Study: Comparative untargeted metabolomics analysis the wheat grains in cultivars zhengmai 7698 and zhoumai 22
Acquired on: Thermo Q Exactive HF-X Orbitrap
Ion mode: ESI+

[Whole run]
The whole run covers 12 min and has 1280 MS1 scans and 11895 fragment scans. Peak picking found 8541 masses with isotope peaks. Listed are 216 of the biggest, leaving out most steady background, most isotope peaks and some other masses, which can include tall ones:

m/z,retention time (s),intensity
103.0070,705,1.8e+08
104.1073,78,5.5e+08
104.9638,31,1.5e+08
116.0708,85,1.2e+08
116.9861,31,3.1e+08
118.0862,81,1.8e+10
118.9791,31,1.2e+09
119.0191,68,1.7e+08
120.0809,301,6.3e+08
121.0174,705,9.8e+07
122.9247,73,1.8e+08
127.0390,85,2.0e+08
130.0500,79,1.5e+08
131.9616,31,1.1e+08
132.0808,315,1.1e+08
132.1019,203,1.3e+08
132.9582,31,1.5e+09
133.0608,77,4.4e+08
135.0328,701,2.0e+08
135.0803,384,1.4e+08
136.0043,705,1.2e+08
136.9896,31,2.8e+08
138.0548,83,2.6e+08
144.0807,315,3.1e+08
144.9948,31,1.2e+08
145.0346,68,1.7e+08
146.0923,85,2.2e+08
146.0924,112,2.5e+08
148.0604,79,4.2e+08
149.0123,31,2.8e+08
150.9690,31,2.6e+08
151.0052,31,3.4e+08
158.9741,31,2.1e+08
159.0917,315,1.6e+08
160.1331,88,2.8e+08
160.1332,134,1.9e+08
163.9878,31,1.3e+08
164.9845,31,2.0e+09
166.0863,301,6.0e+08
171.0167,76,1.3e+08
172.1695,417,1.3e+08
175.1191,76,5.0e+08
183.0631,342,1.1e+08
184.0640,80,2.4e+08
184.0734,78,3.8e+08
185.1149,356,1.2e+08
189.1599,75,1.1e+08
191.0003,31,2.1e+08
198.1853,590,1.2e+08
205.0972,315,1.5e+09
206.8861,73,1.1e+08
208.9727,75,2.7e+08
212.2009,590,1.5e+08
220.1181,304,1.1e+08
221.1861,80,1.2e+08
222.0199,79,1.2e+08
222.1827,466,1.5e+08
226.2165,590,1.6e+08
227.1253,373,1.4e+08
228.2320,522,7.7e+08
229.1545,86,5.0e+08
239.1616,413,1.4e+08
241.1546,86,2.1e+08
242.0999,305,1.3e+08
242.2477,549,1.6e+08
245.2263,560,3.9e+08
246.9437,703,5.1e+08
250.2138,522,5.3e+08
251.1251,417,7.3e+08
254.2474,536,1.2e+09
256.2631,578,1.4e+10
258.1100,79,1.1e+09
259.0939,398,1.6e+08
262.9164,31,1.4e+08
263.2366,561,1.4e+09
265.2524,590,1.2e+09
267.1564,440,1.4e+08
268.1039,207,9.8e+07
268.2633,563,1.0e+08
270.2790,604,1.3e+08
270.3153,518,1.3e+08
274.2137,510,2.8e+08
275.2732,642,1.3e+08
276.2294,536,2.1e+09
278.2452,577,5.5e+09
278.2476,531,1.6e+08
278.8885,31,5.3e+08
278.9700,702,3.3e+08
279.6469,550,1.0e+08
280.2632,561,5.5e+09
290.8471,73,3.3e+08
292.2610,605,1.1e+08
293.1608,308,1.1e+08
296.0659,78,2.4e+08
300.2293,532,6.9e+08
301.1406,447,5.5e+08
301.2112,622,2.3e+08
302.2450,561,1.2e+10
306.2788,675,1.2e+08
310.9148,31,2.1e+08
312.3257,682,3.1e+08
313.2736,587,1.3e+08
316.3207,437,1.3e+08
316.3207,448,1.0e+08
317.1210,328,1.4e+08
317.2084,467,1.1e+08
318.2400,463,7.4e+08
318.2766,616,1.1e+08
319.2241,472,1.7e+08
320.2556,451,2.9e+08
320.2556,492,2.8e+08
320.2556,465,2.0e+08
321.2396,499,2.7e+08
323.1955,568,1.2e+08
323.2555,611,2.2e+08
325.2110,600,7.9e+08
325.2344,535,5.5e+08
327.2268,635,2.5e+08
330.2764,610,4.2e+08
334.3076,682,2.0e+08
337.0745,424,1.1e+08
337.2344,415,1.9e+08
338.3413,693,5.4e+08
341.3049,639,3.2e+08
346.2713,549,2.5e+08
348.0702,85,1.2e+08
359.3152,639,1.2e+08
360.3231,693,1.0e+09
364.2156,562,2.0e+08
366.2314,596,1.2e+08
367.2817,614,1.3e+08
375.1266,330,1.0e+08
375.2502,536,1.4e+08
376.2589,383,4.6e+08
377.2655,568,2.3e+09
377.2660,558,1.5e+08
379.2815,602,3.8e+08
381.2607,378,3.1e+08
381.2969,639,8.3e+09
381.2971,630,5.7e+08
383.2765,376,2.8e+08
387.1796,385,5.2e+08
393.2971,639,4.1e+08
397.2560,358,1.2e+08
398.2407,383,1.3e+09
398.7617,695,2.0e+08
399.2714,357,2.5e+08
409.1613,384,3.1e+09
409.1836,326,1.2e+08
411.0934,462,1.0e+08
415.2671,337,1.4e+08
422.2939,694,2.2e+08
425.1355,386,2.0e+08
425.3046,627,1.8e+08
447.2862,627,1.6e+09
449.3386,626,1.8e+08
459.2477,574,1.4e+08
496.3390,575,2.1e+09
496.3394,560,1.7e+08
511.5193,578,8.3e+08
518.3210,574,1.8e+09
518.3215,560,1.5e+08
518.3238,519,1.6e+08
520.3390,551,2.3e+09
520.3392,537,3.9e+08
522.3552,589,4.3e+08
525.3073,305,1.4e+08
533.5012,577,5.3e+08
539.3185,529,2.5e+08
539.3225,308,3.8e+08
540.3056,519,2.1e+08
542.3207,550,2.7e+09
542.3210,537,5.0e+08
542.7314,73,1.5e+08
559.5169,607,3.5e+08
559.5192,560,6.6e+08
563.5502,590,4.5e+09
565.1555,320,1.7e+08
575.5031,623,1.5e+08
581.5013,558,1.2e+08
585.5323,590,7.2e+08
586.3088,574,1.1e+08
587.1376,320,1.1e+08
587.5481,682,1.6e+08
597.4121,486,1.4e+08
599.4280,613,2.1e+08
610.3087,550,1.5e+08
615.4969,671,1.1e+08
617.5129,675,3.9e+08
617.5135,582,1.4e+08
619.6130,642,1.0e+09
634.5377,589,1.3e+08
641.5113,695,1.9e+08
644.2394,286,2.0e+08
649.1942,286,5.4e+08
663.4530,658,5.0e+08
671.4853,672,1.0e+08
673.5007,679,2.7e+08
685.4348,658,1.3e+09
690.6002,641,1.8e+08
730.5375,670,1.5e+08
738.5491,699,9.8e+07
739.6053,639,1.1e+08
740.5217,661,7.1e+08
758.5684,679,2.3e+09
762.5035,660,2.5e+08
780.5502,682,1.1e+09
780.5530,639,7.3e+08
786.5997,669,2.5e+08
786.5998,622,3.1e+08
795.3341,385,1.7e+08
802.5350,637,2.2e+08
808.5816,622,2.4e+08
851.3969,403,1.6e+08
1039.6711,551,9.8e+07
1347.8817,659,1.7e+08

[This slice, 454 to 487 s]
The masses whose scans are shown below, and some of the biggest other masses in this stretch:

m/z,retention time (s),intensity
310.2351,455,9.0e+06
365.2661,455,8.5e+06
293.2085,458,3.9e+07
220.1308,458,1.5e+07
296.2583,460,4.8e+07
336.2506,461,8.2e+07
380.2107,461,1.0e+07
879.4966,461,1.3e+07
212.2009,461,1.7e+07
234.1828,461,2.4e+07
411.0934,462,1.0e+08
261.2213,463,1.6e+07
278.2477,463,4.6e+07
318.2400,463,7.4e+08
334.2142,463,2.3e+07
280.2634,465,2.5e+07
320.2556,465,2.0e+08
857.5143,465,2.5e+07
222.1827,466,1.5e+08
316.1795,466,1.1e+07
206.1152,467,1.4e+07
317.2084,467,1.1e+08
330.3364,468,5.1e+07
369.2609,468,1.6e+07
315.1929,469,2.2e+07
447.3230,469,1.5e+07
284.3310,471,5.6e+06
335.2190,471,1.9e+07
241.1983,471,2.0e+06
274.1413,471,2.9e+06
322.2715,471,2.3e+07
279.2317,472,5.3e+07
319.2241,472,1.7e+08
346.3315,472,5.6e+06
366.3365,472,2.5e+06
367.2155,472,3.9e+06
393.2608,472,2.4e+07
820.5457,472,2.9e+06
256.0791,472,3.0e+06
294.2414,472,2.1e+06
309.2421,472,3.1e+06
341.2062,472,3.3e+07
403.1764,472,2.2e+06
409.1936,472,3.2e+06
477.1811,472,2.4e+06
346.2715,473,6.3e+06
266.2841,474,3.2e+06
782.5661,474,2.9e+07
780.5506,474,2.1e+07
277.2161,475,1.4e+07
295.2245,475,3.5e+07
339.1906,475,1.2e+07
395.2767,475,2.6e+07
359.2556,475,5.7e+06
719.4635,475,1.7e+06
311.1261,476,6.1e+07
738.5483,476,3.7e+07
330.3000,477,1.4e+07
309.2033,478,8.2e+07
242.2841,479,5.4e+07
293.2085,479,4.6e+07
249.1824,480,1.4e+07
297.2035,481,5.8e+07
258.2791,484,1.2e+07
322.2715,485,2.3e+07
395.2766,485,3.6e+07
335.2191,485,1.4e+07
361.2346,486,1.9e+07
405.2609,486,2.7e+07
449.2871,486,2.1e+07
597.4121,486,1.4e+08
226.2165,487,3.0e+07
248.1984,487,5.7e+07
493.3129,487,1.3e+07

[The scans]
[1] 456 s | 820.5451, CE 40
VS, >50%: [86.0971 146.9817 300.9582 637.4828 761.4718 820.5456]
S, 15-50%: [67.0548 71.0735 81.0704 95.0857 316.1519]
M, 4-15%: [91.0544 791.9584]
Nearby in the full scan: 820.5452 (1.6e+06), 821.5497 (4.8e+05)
Best ion formula, uncertain: C44H80NNaO9P+.
Peak formulas, by exact mass:
67.0548 = C5H7+
81.0704 = C6H9+
86.0971 = C5H12N+
91.0544 = C7H7+
95.0857 = C7H11+
146.9817 = C2H5NaO4P+
761.4718 = C41H71NaO9P+ (C3H9N lost)
820.5456 = precursor

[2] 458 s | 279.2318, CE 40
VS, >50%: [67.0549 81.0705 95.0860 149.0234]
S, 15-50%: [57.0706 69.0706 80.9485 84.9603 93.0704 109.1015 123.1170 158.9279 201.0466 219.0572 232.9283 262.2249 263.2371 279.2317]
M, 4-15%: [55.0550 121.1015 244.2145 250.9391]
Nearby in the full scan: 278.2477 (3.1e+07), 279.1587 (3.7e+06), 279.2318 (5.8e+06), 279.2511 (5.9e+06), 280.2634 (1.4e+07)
Composition C18H31O2+; not identified further. Likely class: Fatty Acyls. Possibly formed in the source. The spectrum may be mixed.
Peak formulas, by exact mass:
55.0550 = C4H7+
57.0706 = C4H9+
67.0549 = C5H7+
69.0706 = C5H9+
81.0705 = C6H9+
93.0704 = C7H9+
95.0860 = C7H11+
109.1015 = C8H13+
121.1015 = C9H13+
123.1170 = C9H15+
279.2317 = precursor

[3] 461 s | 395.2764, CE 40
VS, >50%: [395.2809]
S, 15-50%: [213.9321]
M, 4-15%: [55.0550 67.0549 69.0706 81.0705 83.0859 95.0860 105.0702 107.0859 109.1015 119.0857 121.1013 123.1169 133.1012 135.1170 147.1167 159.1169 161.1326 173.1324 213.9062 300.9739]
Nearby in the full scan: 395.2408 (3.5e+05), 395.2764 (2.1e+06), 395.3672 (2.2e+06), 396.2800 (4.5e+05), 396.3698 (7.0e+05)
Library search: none. No confident formula. By mass alone: 173.1324 C13H17+, 161.1326 C12H17+, 159.1169 C12H15+, 147.1167 C11H15+, 135.1170 C10H15+, 133.1012 C10H13+, 123.1169 C9H15+, 121.1013 C9H13+, 119.0857 C9H11+, 109.1015 C8H13+, 107.0859 C8H11+, 105.0702 C8H9+, 95.0860 C7H11+, 83.0859 C6H11+, 81.0705 C6H9+, 69.0706 C5H9+, 67.0549 C5H7+, 55.0550 C4H7+. The spectrum may be mixed.

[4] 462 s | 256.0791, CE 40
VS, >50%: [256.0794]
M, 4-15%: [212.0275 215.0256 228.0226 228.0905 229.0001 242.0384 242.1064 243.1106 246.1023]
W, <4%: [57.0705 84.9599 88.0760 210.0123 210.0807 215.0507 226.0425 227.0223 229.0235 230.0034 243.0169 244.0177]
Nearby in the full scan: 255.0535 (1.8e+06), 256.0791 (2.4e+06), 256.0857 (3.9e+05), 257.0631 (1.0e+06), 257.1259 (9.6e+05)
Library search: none. No confident formula. By mass alone: 88.0760 C4H10NO+, 57.0705 C4H9+.

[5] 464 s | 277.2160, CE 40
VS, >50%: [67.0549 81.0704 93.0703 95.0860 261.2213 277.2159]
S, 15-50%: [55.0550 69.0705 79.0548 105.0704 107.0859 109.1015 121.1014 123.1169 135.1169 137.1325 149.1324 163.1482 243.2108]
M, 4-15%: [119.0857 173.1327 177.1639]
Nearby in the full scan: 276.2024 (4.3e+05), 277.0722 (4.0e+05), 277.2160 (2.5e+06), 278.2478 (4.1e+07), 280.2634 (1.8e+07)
Composition C18H29O2+; not identified further. Likely class: Fatty Acyls.
Peak formulas, by exact mass:
55.0550 = C4H7+
67.0549 = C5H7+
69.0705 = C5H9+
79.0548 = C6H7+
81.0704 = C6H9+
93.0703 = C7H9+
95.0860 = C7H11+
105.0704 = C8H9+
107.0859 = C8H11+
109.1015 = C8H13+
119.0857 = C9H11+
121.1014 = C9H13+
123.1169 = C9H15+
135.1169 = C10H15+
137.1325 = C10H17+
149.1324 = C11H17+
163.1482 = C12H19+
173.1327 = C13H17+
177.1639 = C13H21+
277.2159 = precursor

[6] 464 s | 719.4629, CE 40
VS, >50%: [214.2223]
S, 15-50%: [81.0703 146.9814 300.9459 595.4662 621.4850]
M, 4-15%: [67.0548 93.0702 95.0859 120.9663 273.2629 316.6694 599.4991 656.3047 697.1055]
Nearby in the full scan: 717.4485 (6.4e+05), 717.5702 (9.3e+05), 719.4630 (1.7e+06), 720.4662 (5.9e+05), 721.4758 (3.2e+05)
Best ion formula, uncertain: C39H69NaO8P+.

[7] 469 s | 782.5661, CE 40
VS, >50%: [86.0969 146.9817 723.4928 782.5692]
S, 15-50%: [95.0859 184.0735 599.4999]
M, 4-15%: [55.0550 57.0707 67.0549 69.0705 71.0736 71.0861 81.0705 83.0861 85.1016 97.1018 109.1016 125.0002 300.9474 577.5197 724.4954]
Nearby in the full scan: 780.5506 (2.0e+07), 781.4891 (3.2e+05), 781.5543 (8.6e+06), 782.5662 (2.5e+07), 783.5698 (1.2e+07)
Best ion formula, uncertain: C42H82NNaO8P+. Likely class: Glycerophospholipids.
Peak formulas, by exact mass:
55.0550 = C4H7+
57.0707 = C4H9+
67.0549 = C5H7+
69.0705 = C5H9+
71.0861 = C5H11+
81.0705 = C6H9+
83.0861 = C6H11+
85.1016 = C6H13+
86.0969 = C5H12N+
95.0859 = C7H11+
97.1018 = C7H13+
109.1016 = C8H13+
146.9817 = C2H5NaO4P+
599.4999 = C37H68NaO4+
723.4928 = C39H73NaO8P+ (C3H9N lost)
782.5692 = precursor

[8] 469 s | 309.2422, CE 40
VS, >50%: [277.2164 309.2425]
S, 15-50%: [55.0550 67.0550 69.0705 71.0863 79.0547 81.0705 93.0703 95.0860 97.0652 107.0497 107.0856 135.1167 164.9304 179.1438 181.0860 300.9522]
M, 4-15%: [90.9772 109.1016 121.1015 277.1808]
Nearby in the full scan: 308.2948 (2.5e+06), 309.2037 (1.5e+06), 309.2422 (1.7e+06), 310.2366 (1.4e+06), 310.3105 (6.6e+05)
Composition C19H33O3+; not identified further.
Peak formulas, by exact mass:
55.0550 = C4H7+
67.0550 = C5H7+
69.0705 = C5H9+
71.0863 = C5H11+
79.0547 = C6H7+
81.0705 = C6H9+
93.0703 = C7H9+
95.0860 = C7H11+
97.0652 = C6H9O+
107.0497 = C7H7O+
107.0856 = C8H11+
109.1016 = C8H13+
121.1015 = C9H13+
135.1167 = C10H15+
179.1438 = C12H19O+
181.0860 = C10H13O3+
277.2164 = C18H29O2+ (CH4O lost)
309.2425 = precursor

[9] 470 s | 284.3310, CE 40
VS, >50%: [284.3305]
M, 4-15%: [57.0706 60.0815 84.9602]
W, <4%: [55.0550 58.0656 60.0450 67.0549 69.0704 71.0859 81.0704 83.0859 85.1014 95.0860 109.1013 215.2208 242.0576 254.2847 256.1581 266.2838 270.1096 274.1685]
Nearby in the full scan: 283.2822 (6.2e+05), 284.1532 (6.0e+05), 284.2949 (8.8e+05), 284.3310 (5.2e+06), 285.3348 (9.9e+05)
Composition C19H42N+; not identified further.
Peak formulas, by exact mass:
55.0550 = C4H7+
57.0706 = C4H9+
58.0656 = C3H8N+
60.0815 = C3H10N+
69.0704 = C5H9+
71.0859 = C5H11+
83.0859 = C6H11+
85.1014 = C6H13+
254.2847 = C17H36N+ (C2H6 lost)
284.3305 = precursor

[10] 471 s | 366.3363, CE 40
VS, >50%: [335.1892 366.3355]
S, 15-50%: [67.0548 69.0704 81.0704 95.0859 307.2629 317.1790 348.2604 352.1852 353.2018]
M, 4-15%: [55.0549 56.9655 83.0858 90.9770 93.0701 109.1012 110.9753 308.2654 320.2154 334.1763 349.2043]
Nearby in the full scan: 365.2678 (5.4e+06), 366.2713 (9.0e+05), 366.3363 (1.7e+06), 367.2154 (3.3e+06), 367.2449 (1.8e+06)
Best ion formula, uncertain: C23H44NO2+. The call may need more than this one scan. The spectrum may be mixed.

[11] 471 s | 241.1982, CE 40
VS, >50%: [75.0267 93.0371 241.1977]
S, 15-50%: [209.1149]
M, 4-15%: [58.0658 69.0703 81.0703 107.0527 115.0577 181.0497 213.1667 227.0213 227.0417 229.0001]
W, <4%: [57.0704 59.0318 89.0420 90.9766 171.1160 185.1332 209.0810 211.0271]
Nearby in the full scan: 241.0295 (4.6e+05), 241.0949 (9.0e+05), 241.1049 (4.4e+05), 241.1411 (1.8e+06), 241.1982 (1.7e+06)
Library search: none. No confident formula. By mass alone: 81.0703 C6H9+, 69.0703 C5H9+. The spectrum may be mixed.

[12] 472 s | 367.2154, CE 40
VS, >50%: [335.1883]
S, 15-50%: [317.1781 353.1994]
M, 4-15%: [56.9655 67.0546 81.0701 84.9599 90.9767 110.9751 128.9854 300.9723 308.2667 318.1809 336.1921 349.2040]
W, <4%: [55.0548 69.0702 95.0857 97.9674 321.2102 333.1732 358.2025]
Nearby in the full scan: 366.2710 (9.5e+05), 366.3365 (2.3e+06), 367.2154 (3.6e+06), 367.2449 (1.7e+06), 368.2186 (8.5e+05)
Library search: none. Formula candidates: C17H35O6S+, score 0.72. Top candidate: [M+H]+ of C17H34O6S. Under C17H35O6S+: fragments: 353.1994 C16H33O6S+, 349.2040 C17H33O5S+, 335.1883 C16H31O5S+, 317.1781 C16H29O4S+, 128.9854 CH5O5S+, 110.9751 CH3O4S+, 81.0701 C6H9+, 67.0546 C5H7+.

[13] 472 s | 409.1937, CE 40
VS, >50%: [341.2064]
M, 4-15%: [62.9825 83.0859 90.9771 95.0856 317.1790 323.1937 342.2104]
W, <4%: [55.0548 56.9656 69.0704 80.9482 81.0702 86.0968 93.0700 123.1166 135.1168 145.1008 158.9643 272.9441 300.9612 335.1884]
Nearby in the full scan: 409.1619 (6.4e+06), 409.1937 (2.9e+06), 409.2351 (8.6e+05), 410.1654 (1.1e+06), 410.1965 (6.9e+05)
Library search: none. Formula candidates: C24H29N2O2S+, score 0.26. The spectrum may be mixed.

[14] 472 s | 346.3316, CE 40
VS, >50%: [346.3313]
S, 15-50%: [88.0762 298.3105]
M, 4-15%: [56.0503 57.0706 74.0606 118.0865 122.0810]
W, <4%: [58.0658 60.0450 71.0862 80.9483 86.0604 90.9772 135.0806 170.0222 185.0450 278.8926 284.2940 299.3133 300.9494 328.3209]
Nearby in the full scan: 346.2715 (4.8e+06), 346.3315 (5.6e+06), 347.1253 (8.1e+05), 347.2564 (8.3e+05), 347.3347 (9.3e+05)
[M+H]+ of C20H43NO3; a weak lead is N,N-bis(2-hydroxyethyl)hexadecan-1-amine oxide, CCCCCCCCCCCCCCCC[N+]([O-])(CCO)CCO or something close to it. Likely class: Organonitrogen compounds.
Peak formulas, by exact mass:
56.0503 = C3H6N+
57.0706 = C4H9+
58.0658 = C3H8N+
60.0450 = C2H6NO+
71.0862 = C5H11+
74.0606 = C3H8NO+
88.0762 = C4H10NO+
118.0865 = C5H12NO2+
122.0810 = C4H12NO3+
298.3105 = C19H40NO+ (CH4O2 lost)
328.3209 = C20H42NO2+ (H2O lost)
346.3313 = precursor

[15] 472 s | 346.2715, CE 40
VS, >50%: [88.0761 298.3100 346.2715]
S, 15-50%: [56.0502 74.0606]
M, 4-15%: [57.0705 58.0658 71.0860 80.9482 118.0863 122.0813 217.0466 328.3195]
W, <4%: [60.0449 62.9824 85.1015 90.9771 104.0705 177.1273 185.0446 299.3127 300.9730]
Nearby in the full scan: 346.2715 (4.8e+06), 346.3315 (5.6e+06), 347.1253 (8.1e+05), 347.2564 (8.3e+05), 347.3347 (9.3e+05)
Composition C20H37NNaO2+; not identified further. Likely class: Organonitrogen compounds. This ion alone may not settle the call. The spectrum may be mixed.
Peak formulas, by exact mass:
56.0502 = C3H6N+
57.0705 = C4H9+
58.0658 = C3H8N+
71.0860 = C5H11+
74.0606 = C3H8NO+
85.1015 = C6H13+
88.0761 = C4H10NO+
118.0863 = C5H12NO2+
346.2715 = precursor

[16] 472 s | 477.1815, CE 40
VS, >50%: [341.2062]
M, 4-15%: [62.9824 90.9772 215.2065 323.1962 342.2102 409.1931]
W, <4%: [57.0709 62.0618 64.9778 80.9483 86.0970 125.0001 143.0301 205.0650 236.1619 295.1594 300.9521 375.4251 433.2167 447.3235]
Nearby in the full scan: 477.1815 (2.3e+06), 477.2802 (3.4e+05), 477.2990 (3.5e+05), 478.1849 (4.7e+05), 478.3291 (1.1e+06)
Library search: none. No confident formula.

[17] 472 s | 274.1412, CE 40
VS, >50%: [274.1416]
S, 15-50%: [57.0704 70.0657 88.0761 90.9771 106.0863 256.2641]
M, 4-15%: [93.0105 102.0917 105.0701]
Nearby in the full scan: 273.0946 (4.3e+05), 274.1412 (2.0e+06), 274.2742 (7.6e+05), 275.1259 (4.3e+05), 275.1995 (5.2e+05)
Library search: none. No confident formula. By mass alone: 106.0863 C4H12NO2+, 105.0701 C8H9+, 102.0917 C5H12NO+, 88.0761 C4H10NO+, 70.0657 C4H8N+, 57.0704 C4H9+.

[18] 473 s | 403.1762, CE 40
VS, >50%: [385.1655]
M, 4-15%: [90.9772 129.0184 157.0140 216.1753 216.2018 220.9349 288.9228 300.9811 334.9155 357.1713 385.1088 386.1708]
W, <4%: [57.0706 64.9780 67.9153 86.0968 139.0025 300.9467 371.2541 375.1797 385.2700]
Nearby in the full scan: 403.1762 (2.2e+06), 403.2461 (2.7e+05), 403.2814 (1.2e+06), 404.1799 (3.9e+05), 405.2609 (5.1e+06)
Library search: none. Formula candidates: C22H27O7+, score 0.71. Top candidate: [M+H]+ of C22H26O7. Under C22H27O7+: fragments: 385.1655 C22H25O6+, 357.1713 C21H25O5+, 157.0140 C6H5O5+, 129.0184 C5H5O4+. Precursor loses H2O to 385.1655.

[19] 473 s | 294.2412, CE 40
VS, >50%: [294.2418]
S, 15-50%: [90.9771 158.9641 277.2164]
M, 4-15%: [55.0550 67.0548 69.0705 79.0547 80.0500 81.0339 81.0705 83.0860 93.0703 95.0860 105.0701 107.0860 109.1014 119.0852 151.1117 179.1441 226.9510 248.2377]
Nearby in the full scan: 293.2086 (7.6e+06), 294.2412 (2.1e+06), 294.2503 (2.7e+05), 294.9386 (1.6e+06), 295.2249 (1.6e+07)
Best ion formula, uncertain: C18H32NO2+. The spectrum may be mixed.
Peak formulas, by exact mass:
55.0550 = C4H7+
67.0548 = C5H7+
69.0705 = C5H9+
79.0547 = C6H7+
80.0500 = C5H6N+
81.0339 = C5H5O+
81.0705 = C6H9+
83.0860 = C6H11+
93.0703 = C7H9+
95.0860 = C7H11+
105.0701 = C8H9+
107.0860 = C8H11+
109.1014 = C8H13+
119.0852 = C9H11+
151.1117 = C10H15O+
179.1441 = C12H19O+
248.2377 = C17H30N+ (CH2O2 lost)
277.2164 = C18H29O2+ (NH3 lost)
294.2418 = precursor

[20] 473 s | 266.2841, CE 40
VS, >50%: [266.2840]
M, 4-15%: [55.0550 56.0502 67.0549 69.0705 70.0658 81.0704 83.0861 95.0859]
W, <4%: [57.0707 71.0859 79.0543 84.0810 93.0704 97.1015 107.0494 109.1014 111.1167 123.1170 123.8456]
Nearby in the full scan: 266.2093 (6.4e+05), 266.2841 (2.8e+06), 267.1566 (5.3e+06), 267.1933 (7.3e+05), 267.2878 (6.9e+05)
Composition C18H36N+; not identified further.
Peak formulas, by exact mass:
55.0550 = C4H7+
56.0502 = C3H6N+
57.0707 = C4H9+
67.0549 = C5H7+
69.0705 = C5H9+
70.0658 = C4H8N+
71.0859 = C5H11+
79.0543 = C6H7+
81.0704 = C6H9+
83.0861 = C6H11+
84.0810 = C5H10N+
93.0704 = C7H9+
95.0859 = C7H11+
97.1015 = C7H13+
109.1014 = C8H13+
111.1167 = C8H15+
123.1170 = C9H15+
266.2840 = precursor

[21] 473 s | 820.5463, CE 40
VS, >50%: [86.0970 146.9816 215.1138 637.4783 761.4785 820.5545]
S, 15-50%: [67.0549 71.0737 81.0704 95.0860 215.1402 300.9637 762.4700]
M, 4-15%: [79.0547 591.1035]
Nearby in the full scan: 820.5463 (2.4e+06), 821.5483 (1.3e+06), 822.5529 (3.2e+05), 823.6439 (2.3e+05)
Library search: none. No confident formula. By mass alone: 95.0860 C7H11+, 86.0970 C5H12N+, 81.0704 C6H9+, 79.0547 C6H7+, 67.0549 C5H7+.

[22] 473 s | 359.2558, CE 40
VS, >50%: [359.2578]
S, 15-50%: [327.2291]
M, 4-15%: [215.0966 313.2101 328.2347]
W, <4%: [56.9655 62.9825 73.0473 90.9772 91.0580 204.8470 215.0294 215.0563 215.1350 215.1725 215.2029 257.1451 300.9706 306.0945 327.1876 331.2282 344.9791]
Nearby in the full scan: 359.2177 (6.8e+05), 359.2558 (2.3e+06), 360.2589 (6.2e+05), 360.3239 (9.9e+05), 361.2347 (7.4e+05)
Best ion formula, uncertain: C21H36NaO3+.
Peak formulas, by exact mass:
327.2291 = C20H32NaO2+ (CH4O lost)
359.2578 = precursor

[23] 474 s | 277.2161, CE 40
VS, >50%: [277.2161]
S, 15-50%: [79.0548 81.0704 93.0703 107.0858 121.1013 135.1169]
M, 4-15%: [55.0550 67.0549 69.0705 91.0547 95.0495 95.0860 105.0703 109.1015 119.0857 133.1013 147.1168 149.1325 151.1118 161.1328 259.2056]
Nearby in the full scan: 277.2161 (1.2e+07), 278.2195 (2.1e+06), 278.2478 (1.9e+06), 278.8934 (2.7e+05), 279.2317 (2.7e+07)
Composition C18H29O2+; not identified further.
Peak formulas, by exact mass:
55.0550 = C4H7+
67.0549 = C5H7+
69.0705 = C5H9+
79.0548 = C6H7+
81.0704 = C6H9+
91.0547 = C7H7+
93.0703 = C7H9+
95.0495 = C6H7O+
95.0860 = C7H11+
105.0703 = C8H9+
107.0858 = C8H11+
109.1015 = C8H13+
119.0857 = C9H11+
121.1013 = C9H13+
133.1013 = C10H13+
135.1169 = C10H15+
147.1168 = C11H15+
149.1325 = C11H17+
151.1118 = C10H15O+
161.1328 = C12H17+
259.2056 = C18H27O+ (H2O lost)
277.2161 = precursor

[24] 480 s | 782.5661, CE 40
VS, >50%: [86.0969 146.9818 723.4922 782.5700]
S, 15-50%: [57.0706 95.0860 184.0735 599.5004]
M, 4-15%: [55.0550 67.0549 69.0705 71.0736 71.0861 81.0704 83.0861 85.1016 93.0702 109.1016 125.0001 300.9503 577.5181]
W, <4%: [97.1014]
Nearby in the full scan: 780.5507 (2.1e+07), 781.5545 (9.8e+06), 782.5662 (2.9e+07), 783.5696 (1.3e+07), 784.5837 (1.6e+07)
Best ion formula, uncertain: C42H82NNaO8P+. Likely class: Glycerophospholipids.
Peak formulas, by exact mass:
55.0550 = C4H7+
57.0706 = C4H9+
67.0549 = C5H7+
69.0705 = C5H9+
71.0861 = C5H11+
81.0704 = C6H9+
83.0861 = C6H11+
85.1016 = C6H13+
86.0969 = C5H12N+
93.0702 = C7H9+
95.0860 = C7H11+
109.1016 = C8H13+
146.9818 = C2H5NaO4P+
599.5004 = C37H68NaO4+
723.4922 = C39H73NaO8P+ (C3H9N lost)
782.5700 = precursor

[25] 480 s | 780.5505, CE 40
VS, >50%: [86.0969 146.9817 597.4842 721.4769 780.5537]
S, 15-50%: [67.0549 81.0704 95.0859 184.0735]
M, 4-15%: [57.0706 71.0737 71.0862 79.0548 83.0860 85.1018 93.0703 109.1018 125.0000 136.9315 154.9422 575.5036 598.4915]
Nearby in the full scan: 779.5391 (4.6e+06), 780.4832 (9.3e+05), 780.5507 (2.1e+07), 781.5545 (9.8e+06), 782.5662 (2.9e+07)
Composition C42H80NNaO8P+; not identified further. Likely class: Glycerophospholipids.
Peak formulas, by exact mass:
57.0706 = C4H9+
67.0549 = C5H7+
71.0862 = C5H11+
79.0548 = C6H7+
81.0704 = C6H9+
83.0860 = C6H11+
85.1018 = C6H13+
86.0969 = C5H12N+
93.0703 = C7H9+
95.0859 = C7H11+
109.1018 = C8H13+
146.9817 = C2H5NaO4P+
721.4769 = C39H71NaO8P+ (C3H9N lost)
780.5537 = precursor

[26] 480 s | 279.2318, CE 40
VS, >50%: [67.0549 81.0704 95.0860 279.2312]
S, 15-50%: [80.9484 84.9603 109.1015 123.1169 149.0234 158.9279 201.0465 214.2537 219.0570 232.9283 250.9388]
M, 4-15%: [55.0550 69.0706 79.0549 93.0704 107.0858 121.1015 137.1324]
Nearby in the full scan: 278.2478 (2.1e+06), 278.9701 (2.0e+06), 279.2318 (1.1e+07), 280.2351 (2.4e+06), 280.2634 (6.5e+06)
Composition C18H31O2+; not identified further. Likely class: Fatty Acyls.
Peak formulas, by exact mass:
55.0550 = C4H7+
67.0549 = C5H7+
69.0706 = C5H9+
79.0549 = C6H7+
81.0704 = C6H9+
93.0704 = C7H9+
95.0860 = C7H11+
107.0858 = C8H11+
109.1015 = C8H13+
121.1015 = C9H13+
123.1169 = C9H15+
137.1324 = C10H17+
279.2312 = precursor

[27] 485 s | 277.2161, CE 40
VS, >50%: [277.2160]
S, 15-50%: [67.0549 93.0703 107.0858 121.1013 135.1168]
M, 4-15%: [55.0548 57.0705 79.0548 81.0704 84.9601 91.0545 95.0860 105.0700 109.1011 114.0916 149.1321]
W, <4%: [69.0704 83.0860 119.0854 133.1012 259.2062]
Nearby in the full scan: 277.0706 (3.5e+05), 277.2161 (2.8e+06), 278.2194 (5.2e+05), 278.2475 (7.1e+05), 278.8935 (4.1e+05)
Composition C18H29O2+; not identified further. Likely class: Fatty Acyls.
Peak formulas, by exact mass:
55.0548 = C4H7+
57.0705 = C4H9+
67.0549 = C5H7+
69.0704 = C5H9+
79.0548 = C6H7+
81.0704 = C6H9+
83.0860 = C6H11+
91.0545 = C7H7+
93.0703 = C7H9+
95.0860 = C7H11+
105.0700 = C8H9+
107.0858 = C8H11+
109.1011 = C8H13+
119.0854 = C9H11+
121.1013 = C9H13+
133.1012 = C10H13+
135.1168 = C10H15+
149.1321 = C11H17+
259.2062 = C18H27O+ (H2O lost)
277.2160 = precursor

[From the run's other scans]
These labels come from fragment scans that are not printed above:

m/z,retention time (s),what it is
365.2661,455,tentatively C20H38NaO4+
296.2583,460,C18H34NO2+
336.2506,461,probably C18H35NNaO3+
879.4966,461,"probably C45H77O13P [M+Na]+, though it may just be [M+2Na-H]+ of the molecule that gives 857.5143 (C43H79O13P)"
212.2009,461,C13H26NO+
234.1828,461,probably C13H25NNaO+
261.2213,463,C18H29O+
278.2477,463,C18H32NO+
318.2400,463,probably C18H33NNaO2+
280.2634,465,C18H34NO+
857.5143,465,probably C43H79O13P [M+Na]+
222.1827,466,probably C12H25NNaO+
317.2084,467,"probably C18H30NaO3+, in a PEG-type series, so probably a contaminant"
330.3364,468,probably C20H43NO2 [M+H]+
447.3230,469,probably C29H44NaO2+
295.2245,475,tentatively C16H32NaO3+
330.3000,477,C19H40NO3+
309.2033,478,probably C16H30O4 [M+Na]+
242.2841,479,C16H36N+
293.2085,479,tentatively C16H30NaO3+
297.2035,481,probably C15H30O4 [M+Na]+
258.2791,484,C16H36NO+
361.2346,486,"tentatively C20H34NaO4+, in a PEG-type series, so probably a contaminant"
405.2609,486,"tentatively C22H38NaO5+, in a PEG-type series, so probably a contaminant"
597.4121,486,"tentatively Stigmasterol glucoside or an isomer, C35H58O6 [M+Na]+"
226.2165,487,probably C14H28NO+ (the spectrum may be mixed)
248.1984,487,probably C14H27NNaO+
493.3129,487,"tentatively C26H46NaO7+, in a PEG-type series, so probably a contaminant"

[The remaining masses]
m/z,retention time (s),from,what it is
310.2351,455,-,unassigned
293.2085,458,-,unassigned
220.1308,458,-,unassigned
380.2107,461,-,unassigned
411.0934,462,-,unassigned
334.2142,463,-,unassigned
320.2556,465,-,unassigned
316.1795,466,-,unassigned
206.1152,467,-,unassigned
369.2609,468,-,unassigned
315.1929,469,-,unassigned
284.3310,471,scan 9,C19H42N+
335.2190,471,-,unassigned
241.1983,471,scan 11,unassigned
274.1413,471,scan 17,unassigned
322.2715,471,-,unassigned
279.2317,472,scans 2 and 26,C18H31O2+ (the spectrum may be mixed)
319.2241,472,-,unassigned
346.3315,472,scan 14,"tentatively N,N-bis(2-hydroxyethyl)hexadecan-1-amine oxide or an isomer, C20H43NO3 [M+H]+, usually a lab contaminant"
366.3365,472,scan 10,tentatively C23H44NO2+ (the spectrum may be mixed)
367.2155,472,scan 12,unassigned
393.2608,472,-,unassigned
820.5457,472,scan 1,tentatively C44H80NNaO9P+
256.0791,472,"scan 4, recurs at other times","unassigned (perhaps background, or a peak's tail)"
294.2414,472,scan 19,tentatively C18H32NO2+ (the spectrum may be mixed)
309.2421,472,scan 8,C19H33O3+
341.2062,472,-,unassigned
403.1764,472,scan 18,unassigned
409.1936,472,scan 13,unassigned
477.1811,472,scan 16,unassigned
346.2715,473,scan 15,probably C20H37NNaO2+ (the spectrum may be mixed)
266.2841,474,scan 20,C18H36N+
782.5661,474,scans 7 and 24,tentatively C42H82NNaO8P+
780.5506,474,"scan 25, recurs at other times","C42H80NNaO8P+ (perhaps background, or a peak's tail)"
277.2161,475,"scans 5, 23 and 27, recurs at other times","C18H29O2+ (perhaps background, or a peak's tail)"
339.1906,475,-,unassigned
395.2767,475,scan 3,unassigned
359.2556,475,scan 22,tentatively C21H36NaO3+
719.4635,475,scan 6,tentatively C39H69NaO8P+
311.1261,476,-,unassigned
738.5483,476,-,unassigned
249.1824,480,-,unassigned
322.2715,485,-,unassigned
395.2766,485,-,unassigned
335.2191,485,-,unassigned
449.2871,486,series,"likely a PEG-type polymer or detergent, one of a series 44.026 Da apart in neutral mass"